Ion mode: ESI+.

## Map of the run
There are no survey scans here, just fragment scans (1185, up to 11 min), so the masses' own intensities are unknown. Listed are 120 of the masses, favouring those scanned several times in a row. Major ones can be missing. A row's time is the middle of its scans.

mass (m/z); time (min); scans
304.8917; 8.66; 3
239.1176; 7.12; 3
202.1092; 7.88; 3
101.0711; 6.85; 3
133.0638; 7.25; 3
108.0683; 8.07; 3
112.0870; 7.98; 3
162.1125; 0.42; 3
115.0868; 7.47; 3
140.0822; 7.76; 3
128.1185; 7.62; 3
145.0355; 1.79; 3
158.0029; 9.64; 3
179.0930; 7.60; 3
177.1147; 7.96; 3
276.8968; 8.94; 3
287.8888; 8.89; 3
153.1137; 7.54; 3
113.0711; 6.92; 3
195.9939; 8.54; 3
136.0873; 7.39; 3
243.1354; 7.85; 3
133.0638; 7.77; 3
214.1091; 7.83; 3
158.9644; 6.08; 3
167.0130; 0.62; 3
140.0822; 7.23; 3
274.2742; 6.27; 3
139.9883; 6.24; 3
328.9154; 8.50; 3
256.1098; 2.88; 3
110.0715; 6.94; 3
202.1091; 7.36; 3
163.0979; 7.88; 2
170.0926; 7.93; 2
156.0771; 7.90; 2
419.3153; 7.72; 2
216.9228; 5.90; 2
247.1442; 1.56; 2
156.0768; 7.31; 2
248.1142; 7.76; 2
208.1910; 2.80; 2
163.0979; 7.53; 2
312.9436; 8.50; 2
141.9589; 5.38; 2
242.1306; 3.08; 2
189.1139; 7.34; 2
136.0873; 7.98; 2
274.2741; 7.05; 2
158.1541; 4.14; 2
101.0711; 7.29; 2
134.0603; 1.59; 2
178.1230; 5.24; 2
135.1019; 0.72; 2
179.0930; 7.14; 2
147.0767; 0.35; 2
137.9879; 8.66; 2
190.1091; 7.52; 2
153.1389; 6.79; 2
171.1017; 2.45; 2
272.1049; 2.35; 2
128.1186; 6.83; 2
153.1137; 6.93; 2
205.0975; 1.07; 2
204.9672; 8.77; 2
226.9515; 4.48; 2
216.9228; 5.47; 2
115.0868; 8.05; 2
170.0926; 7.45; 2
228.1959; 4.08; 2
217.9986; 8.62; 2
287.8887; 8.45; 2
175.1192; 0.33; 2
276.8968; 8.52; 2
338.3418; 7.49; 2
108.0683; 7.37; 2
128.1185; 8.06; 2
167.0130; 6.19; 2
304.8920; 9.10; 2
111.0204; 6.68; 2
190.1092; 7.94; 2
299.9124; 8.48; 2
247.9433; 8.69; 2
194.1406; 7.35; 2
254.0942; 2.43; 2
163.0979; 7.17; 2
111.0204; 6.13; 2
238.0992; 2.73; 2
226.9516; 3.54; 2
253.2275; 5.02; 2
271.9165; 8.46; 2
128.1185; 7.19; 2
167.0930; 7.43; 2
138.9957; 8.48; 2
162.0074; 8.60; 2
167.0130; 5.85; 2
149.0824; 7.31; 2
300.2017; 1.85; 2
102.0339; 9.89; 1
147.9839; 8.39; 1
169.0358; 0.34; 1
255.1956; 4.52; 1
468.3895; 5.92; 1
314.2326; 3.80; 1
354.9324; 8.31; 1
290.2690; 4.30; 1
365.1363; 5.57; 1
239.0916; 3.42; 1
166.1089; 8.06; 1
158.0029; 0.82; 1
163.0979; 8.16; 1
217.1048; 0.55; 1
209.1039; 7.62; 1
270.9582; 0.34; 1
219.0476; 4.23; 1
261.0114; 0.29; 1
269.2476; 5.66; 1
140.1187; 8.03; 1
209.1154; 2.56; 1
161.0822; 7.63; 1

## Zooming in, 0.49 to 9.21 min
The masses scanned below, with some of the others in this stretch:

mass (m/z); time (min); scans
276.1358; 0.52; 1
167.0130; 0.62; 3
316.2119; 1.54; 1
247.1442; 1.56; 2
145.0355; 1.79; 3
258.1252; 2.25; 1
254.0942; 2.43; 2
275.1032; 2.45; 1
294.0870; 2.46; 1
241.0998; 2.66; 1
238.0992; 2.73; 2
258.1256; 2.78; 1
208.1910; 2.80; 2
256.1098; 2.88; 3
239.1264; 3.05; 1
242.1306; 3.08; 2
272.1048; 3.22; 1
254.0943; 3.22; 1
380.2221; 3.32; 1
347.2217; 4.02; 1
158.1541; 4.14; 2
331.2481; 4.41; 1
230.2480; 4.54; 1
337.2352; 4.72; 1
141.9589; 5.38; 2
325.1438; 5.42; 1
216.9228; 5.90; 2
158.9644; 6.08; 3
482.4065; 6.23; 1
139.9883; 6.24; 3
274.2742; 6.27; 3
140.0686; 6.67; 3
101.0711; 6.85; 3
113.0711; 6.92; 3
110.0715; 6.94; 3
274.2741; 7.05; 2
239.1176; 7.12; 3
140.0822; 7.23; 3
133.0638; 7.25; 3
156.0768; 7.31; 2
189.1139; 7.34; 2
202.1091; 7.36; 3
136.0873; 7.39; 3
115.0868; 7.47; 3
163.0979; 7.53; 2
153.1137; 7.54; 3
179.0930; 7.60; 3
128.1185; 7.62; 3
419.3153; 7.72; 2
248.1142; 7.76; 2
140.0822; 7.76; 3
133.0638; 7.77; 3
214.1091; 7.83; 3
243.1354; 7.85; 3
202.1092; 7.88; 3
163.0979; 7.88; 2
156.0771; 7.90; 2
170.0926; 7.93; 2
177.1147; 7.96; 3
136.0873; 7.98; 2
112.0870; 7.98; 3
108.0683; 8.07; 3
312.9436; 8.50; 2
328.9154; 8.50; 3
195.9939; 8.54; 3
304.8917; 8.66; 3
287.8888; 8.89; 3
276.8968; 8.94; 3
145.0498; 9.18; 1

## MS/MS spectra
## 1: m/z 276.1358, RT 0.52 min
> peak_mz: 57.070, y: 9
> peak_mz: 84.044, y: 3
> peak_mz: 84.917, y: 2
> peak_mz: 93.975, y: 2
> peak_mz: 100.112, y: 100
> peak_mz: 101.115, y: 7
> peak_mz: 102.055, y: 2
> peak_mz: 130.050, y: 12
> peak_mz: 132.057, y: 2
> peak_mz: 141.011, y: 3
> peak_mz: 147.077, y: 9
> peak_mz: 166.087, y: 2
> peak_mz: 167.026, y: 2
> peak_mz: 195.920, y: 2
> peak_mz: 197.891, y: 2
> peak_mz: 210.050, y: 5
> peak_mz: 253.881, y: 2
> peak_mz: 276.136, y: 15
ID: Formula candidates: C12H23NO4P+ 0.55. Under C12H23NO4P+: fragment formulas: 100.112 C6H14N+, 57.070 C4H9+.

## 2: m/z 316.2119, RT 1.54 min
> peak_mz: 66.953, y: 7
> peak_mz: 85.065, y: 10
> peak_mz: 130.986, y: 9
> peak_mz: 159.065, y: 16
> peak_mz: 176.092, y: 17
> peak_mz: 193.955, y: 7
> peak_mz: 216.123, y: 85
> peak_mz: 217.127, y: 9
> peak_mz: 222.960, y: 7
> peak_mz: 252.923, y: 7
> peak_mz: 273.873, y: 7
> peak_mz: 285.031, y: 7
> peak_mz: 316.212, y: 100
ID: Ion formula probably C16H30NO5+.
Candidates for C16H29NO5 [M+H]+, with the chance of each:
COC(=O)CCC(=O)OCCN1C(C)(C)CC(O)CC1(C)C: 28%
none of these: 72%
Peak assignments:
316.212 C16H30NO5+ (precursor)
216.123 C10H18NO4+
176.092 C7H14NO4+
159.065 C7H11O4+
85.065 C5H9O+

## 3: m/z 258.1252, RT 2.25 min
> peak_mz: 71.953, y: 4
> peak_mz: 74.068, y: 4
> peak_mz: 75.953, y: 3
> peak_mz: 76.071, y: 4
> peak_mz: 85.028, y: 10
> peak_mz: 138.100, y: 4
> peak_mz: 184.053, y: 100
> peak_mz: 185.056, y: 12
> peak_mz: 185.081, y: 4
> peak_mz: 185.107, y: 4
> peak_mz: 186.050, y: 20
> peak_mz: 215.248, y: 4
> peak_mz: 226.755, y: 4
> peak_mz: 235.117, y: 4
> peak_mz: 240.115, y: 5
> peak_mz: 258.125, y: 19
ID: Formula candidates: C13H21ClNO2+ 0.12. Small ions: 85.028 C4H5O2+.

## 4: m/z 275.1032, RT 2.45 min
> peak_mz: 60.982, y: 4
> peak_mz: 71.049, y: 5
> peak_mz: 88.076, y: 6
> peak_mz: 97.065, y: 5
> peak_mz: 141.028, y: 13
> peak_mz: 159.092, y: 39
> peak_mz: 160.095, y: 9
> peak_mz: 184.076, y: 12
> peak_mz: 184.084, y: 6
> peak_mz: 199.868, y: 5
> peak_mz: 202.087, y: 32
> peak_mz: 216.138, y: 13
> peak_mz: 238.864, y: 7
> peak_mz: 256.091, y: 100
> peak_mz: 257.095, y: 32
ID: Ion formula C14H15N2O4+; adduct and structure open. This scan alone may not settle the call.

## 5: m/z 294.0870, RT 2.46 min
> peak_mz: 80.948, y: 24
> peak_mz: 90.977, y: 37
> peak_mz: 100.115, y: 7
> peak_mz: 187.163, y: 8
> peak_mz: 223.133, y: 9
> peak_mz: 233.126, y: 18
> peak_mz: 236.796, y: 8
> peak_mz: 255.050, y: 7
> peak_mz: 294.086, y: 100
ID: Ion formula C13H18ClNNaO3+; adduct and structure open. This ion alone may not settle the call.

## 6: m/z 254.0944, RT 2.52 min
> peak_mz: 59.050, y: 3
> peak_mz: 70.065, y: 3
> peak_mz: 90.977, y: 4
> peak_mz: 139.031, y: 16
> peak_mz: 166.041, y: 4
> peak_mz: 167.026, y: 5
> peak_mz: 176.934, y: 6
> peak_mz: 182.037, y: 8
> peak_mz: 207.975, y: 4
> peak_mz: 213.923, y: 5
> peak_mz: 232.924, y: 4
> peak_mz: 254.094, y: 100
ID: Likely formula C13H16ClNO2 ([M+H]+, ion C13H17ClNO2+). This scan alone may not settle the call.
Peak assignments:
254.094 C13H17ClNO2+ (precursor)
182.037 C9H9ClNO+
167.026 C9H8ClO+
166.041 C9H9ClN+
139.031 C8H8Cl+
70.065 C4H8N+
59.050 C3H7O+

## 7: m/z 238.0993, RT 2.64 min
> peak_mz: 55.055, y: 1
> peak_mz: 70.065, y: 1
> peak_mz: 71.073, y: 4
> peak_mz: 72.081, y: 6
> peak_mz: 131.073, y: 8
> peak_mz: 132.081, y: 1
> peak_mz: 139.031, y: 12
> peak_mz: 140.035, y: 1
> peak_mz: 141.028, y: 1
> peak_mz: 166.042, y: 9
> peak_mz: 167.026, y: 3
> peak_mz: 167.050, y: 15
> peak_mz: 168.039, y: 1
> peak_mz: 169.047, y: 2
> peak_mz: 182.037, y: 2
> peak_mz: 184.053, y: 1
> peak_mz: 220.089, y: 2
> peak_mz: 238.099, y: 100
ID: Ion formula C13H17ClNO+; adduct and structure open. Likely class: Oxazinanes.
Peak assignments:
238.099 C13H17ClNO+ (precursor)
220.089 C13H15ClN+
184.053 C9H11ClNO+
182.037 C9H9ClNO+
167.050 C9H10ClN+•
167.026 C9H8ClO+
166.042 C9H9ClN+
139.031 C8H8Cl+
132.081 C9H10N+
131.073 C9H9N+•
72.081 C4H10N+
70.065 C4H8N+
55.055 C4H7+

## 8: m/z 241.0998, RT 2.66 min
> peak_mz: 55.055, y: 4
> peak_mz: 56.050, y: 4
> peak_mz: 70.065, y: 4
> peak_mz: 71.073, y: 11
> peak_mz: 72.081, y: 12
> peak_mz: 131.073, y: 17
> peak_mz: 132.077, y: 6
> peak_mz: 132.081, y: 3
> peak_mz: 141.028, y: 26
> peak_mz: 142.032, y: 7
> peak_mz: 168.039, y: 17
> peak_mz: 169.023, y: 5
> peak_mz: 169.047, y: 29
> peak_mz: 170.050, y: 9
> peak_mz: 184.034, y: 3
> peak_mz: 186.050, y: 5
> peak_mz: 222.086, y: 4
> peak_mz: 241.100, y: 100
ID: Small ions: 132.081 C9H10N+, 72.081 C4H10N+, 70.065 C4H8N+, 56.050 C3H6N+, 55.055 C4H7+.

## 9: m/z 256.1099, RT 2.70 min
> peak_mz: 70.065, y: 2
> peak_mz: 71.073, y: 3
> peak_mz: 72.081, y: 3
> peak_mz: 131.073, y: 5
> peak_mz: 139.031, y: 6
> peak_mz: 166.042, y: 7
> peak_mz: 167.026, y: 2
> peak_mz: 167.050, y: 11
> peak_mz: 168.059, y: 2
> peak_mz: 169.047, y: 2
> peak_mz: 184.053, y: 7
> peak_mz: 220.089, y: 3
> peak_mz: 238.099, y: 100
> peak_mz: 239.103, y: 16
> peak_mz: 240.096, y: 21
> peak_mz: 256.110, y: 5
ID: C13H18ClNO2, [M+H]+: Radafaxine or an isomer (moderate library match). CC1NC(C)(C)COC1(O)c1cccc(Cl)c1 Alternative with the same formula: hydroxybupropion (CC(NC(C)(C)CO)C(=O)c1cccc(Cl)c1). Belongs to Organoheterocyclic compounds / Oxazinanes.
Peak assignments:
256.110 C13H19ClNO2+ (precursor)
238.099 C13H17ClNO+
220.089 C13H15ClN+
184.053 C9H11ClNO+
167.050 C9H10ClN+•
167.026 C9H8ClO+
166.042 C9H9ClN+
139.031 C8H8Cl+
72.081 C4H10N+

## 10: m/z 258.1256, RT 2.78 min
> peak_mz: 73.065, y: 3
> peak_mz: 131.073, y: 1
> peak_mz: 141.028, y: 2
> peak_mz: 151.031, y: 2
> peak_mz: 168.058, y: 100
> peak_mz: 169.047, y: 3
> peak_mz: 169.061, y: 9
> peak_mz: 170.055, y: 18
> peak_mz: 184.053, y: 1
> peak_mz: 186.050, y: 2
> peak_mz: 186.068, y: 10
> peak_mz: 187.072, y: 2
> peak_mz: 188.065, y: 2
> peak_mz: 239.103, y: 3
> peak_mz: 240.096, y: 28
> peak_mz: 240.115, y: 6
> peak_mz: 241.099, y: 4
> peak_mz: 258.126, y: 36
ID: Likely formula C13H20ClNO2 ([M+H]+, ion C13H21ClNO2+). Likely class: Benzene and substituted derivatives.
Candidates for C13H20ClNO2 [M+H]+, with the chance of each:
CC(NC(C)(C)CO)C(O)c1ccc(Cl)cc1: 25%
CC(NC(C)(C)CO)C(O)c1cccc(Cl)c1: 14%
none of these: 61%
Peak assignments:
258.126 C13H21ClNO2+ (precursor)
240.115 C13H19ClNO+
186.068 C9H13ClNO+
168.058 C9H11ClN+

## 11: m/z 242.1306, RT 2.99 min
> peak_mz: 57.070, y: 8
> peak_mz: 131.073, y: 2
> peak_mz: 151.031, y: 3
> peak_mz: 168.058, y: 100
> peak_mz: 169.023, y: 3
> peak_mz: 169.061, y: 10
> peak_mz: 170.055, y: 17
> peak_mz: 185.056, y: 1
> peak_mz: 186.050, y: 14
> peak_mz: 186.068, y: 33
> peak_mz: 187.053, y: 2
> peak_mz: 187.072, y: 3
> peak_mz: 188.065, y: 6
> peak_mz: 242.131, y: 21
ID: C13H20ClNO, seen as [M+H]+; assigned to threo-Dihydrobupropion, CC(NC(C)(C)C)C(O)c1cccc(Cl)c1. Likely class: Benzene and substituted derivatives.
Candidates for C13H20ClNO [M+H]+, with the chance of each:
threo-Dihydrobupropion, CC(NC(C)(C)C)C(O)c1cccc(Cl)c1: 95%
none of these: 5%
Peak assignments:
242.131 C13H21ClNO+ (precursor)
186.068 C9H13ClNO+ (piece *NC(C)C(O)c1cccc(Cl)c1)
168.058 C9H11ClN+
57.070 C4H9+ (piece *C(C)(C)C)

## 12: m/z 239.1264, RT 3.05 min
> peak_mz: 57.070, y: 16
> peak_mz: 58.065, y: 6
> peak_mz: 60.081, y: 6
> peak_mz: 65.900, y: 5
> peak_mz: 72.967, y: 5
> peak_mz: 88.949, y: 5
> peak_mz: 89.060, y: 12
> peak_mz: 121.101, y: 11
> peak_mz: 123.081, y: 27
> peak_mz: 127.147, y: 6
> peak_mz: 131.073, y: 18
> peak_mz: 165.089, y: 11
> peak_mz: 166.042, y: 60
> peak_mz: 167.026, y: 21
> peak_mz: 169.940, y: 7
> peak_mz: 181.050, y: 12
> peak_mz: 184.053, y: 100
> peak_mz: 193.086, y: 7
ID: Small ions: 123.081 C8H11O+, 121.101 C9H13+, 89.060 C4H9O2+, 60.081 C3H10N+, 58.065 C3H8N+, 57.070 C4H9+.

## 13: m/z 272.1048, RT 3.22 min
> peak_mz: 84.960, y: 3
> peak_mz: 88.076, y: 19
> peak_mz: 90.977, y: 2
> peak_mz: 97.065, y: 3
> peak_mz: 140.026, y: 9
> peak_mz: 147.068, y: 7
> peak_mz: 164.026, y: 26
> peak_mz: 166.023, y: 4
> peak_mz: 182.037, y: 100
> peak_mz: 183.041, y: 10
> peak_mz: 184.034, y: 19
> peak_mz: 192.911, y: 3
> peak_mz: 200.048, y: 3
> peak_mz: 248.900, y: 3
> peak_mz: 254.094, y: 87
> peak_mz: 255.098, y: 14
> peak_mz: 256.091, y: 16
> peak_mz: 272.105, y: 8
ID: Likely formula C13H18ClNO3 ([M+H]+, ion C13H19ClNO3+).
Peak assignments:
272.105 C13H19ClNO3+ (precursor)
254.094 C13H17ClNO2+
182.037 C9H9ClNO+
140.026 C7H7ClN+
88.076 C4H10NO+

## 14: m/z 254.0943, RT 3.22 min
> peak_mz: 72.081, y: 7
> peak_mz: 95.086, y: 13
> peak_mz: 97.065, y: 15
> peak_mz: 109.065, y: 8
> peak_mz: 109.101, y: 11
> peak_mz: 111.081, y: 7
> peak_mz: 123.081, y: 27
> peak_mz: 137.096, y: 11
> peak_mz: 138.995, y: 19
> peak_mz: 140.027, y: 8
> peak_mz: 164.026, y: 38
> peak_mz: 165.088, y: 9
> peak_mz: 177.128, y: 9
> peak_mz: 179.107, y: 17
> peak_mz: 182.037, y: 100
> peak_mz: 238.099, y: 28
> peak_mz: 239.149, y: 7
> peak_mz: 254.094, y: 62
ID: Ion formula C13H17ClNO2+; adduct and structure open. This ion alone may not settle the call.
Peak assignments:
254.094 C13H17ClNO2+ (precursor)
182.037 C9H9ClNO+
179.107 C11H15O2+
177.128 C12H17O+
164.026 C9H7ClN+
140.027 C7H7ClN+
138.995 C7H4ClO+
137.096 C9H13O+
123.081 C8H11O+
111.081 C7H11O+
109.101 C8H13+
109.065 C7H9O+
97.065 C6H9O+
95.086 C7H11+
72.081 C4H10N+

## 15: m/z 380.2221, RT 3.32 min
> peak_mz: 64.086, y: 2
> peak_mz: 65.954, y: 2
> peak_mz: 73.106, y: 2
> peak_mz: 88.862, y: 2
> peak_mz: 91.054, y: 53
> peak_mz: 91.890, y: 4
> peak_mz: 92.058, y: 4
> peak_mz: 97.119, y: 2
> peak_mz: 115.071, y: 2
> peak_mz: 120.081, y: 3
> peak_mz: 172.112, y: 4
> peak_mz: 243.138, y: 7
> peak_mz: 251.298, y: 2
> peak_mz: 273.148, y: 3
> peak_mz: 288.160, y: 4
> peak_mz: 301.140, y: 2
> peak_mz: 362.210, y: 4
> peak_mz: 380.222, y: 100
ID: Ion formula C24H30NO3+; adduct and structure open. Likely class: Piperidines.
Peak assignments:
380.222 C24H30NO3+ (precursor)
288.160 C17H22NO3+
243.138 C16H19O2+
172.112 C12H14N+
120.081 C8H10N+
91.054 C7H7+

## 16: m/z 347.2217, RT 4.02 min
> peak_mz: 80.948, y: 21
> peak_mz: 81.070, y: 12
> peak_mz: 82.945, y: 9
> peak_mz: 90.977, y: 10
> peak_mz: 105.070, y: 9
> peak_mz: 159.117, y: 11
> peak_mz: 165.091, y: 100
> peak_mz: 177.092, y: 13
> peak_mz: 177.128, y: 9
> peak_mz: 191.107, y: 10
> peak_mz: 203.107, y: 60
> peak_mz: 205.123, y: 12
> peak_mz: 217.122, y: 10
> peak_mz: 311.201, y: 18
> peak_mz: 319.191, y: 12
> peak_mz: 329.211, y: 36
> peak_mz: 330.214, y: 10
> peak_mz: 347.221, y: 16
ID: Ion formula C21H31O4+; adduct and structure open.
Peak assignments:
347.221 C21H31O4+ (precursor)
329.211 C21H29O3+
319.191 C19H27O4+
311.201 C21H27O2+
217.122 C14H17O2+
205.123 C13H17O2+
203.107 C13H15O2+
191.107 C12H15O2+
177.128 C12H17O+
177.092 C11H13O2+
165.091 C10H13O2+
159.117 C12H15+
105.070 C8H9+
81.070 C6H9+

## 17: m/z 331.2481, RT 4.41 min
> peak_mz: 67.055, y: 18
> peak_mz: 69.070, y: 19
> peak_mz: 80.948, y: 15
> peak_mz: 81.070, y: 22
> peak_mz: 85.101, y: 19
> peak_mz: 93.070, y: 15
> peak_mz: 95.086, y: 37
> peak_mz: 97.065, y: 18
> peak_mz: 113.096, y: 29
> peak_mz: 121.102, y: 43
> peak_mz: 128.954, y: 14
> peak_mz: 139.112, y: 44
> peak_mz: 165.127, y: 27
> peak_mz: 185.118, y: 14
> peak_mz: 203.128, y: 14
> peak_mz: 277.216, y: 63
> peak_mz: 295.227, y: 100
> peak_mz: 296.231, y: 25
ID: Likely formula C18H34O5 ([M+H]+, ion C18H35O5+).
Peak assignments:
295.227 C18H31O3+
277.216 C18H29O2+
203.128 C10H19O4+
185.118 C10H17O3+
165.127 C11H17O+
139.112 C9H15O+
121.102 C9H13+
113.096 C7H13O+
97.065 C6H9O+
95.086 C7H11+
93.070 C7H9+
85.101 C6H13+
81.070 C6H9+
69.070 C5H9+
67.055 C5H7+

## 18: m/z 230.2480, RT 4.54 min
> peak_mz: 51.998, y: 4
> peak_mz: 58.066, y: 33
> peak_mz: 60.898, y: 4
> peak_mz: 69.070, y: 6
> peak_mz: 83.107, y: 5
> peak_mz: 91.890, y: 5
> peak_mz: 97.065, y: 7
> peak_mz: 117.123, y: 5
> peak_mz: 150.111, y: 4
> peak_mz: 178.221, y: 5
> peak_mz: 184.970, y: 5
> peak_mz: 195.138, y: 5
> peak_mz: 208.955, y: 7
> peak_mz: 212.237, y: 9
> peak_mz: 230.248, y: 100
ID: Likely formula C14H31NO ([M+H]+, ion C14H32NO+).

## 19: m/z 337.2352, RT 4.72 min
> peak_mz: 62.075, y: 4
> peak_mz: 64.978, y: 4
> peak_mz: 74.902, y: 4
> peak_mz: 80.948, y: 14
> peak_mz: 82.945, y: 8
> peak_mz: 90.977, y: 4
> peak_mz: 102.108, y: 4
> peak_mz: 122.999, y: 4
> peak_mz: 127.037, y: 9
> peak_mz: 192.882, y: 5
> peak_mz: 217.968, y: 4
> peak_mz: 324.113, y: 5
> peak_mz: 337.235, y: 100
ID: Ion formula C18H34NaO4+; adduct and structure open. This ion alone may not settle the call.

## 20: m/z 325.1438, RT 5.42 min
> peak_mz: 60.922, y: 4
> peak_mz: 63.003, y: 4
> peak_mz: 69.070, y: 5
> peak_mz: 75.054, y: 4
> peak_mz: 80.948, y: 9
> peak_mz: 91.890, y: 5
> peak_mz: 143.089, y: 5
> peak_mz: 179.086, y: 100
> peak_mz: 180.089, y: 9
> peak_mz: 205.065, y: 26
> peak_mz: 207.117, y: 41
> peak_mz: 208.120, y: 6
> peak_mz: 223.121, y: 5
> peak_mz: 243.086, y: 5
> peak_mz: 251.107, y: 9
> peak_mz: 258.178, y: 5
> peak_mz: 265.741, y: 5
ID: Likely formula C20H20O4 ([M+H]+, ion C20H21O4+).
Peak assignments:
251.107 C17H15O2+
207.117 C16H15+
205.065 C15H9O+
179.086 C14H11+
69.070 C5H9+

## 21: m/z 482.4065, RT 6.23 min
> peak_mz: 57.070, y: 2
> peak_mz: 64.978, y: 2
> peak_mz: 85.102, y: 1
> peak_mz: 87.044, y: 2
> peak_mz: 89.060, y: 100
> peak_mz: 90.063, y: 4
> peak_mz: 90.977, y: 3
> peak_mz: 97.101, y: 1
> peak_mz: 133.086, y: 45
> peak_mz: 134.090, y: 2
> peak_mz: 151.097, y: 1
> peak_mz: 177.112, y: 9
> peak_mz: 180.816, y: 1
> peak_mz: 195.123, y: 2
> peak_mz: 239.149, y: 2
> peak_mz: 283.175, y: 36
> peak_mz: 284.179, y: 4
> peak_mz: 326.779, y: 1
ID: Likely formula C25H52O7 ([M+NH4]+, ion C25H56NO7+). Likely class: Organooxygen compounds.
Candidates for C25H52O7 [M+NH4]+, with the chance of each:
CCCCCCCCCCCCCOCCOCCOCCOCCOCCOCCO: 28%
CCCCCCCCCCCC(C)OCCOCCOCCOCCOCCOCCO (in silico): 6%
none of these: 66%
Peak assignments:
283.175 C12H27O7+

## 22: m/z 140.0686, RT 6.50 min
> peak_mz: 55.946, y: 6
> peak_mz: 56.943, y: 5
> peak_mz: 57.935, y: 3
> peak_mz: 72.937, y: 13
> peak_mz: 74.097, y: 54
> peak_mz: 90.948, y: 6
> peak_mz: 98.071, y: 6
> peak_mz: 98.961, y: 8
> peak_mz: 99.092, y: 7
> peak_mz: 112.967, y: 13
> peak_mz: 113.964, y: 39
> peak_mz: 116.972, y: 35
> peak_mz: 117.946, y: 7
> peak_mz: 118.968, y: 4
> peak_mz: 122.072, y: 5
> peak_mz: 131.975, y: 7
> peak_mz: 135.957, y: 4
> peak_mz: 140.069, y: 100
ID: Small ions: 98.071 C4H8N3+.

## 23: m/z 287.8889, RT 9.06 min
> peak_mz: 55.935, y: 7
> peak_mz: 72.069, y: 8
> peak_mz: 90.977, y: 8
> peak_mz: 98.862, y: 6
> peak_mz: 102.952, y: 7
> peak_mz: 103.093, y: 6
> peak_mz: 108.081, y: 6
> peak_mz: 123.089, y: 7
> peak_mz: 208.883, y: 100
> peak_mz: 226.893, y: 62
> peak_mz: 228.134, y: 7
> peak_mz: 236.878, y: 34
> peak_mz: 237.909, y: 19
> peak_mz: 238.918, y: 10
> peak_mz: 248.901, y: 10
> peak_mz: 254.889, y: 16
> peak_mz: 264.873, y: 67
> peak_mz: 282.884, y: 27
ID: Likely inorganic or metal-containing ion.

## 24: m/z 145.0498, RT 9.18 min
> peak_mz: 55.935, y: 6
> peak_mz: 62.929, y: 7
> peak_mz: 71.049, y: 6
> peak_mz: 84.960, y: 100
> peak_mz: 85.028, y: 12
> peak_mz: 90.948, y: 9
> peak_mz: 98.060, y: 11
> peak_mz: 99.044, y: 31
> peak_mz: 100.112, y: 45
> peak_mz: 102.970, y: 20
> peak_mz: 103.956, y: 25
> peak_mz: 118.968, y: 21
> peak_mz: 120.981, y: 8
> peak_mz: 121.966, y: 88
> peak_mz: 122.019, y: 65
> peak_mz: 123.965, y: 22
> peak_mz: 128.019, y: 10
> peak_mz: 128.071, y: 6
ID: Ion formula C6H9O4+; adduct and structure open. Much of the strong signal is not assigned to this ion.

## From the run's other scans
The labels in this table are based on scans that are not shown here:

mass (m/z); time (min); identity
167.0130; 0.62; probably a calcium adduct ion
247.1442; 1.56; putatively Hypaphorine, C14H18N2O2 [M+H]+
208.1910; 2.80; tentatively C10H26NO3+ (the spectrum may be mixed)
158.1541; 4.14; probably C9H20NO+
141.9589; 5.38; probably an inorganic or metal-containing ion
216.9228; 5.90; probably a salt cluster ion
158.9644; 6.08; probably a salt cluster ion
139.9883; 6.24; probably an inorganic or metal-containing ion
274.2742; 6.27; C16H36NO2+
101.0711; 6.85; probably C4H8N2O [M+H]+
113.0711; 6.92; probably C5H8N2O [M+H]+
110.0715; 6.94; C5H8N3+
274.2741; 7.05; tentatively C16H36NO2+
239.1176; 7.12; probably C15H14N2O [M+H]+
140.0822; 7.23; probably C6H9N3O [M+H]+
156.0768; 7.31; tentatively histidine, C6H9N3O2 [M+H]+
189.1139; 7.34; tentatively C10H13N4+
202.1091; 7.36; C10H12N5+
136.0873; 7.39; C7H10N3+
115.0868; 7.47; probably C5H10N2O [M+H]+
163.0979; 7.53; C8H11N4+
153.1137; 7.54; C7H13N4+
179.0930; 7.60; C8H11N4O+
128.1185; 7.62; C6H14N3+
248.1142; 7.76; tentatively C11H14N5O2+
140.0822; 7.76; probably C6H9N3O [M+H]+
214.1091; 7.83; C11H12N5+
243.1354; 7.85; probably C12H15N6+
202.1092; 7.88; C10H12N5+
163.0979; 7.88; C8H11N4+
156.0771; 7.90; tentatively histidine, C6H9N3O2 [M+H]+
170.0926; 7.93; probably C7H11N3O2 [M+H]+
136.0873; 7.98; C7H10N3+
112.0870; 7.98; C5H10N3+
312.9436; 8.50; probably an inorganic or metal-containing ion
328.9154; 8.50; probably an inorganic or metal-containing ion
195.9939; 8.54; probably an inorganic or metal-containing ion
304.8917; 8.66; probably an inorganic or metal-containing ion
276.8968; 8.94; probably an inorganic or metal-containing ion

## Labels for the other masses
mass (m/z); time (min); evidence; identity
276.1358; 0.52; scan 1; no label
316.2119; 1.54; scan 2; tentatively C16H30NO5+
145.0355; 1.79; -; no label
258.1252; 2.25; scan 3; no label
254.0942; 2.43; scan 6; probably C13H16ClNO2 [M+H]+
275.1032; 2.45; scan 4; probably C14H15N2O4+
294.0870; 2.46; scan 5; probably C13H18ClNNaO3+
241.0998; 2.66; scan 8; no label
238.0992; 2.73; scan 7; C13H17ClNO+
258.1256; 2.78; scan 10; probably C13H20ClNO2 [M+H]+
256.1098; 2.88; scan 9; tentatively Radafaxine or an isomer, C13H18ClNO2 [M+H]+
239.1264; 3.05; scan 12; no label
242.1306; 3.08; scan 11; threo-Dihydrobupropion, C13H20ClNO [M+H]+
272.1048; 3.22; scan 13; probably C13H18ClNO3 [M+H]+
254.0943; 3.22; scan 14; probably C13H17ClNO2+
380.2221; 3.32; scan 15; C24H30NO3+
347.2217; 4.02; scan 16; C21H31O4+
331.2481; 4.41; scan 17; probably C18H34O5 [M+H]+
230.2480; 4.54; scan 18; probably C14H31NO [M+H]+
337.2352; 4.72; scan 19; probably C18H34NaO4+
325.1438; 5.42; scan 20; probably C20H20O4 [M+H]+
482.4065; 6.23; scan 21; probably C25H52O7 [M+NH4]+, in a PEG-type series, so probably a contaminant
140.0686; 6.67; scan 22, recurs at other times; no label (perhaps background, or a peak's tail)
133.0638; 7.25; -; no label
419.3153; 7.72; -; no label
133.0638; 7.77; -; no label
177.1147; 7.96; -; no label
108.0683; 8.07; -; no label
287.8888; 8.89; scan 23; probably an inorganic or metal-containing ion
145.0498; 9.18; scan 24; probably C6H9O4+ (the spectrum may be mixed)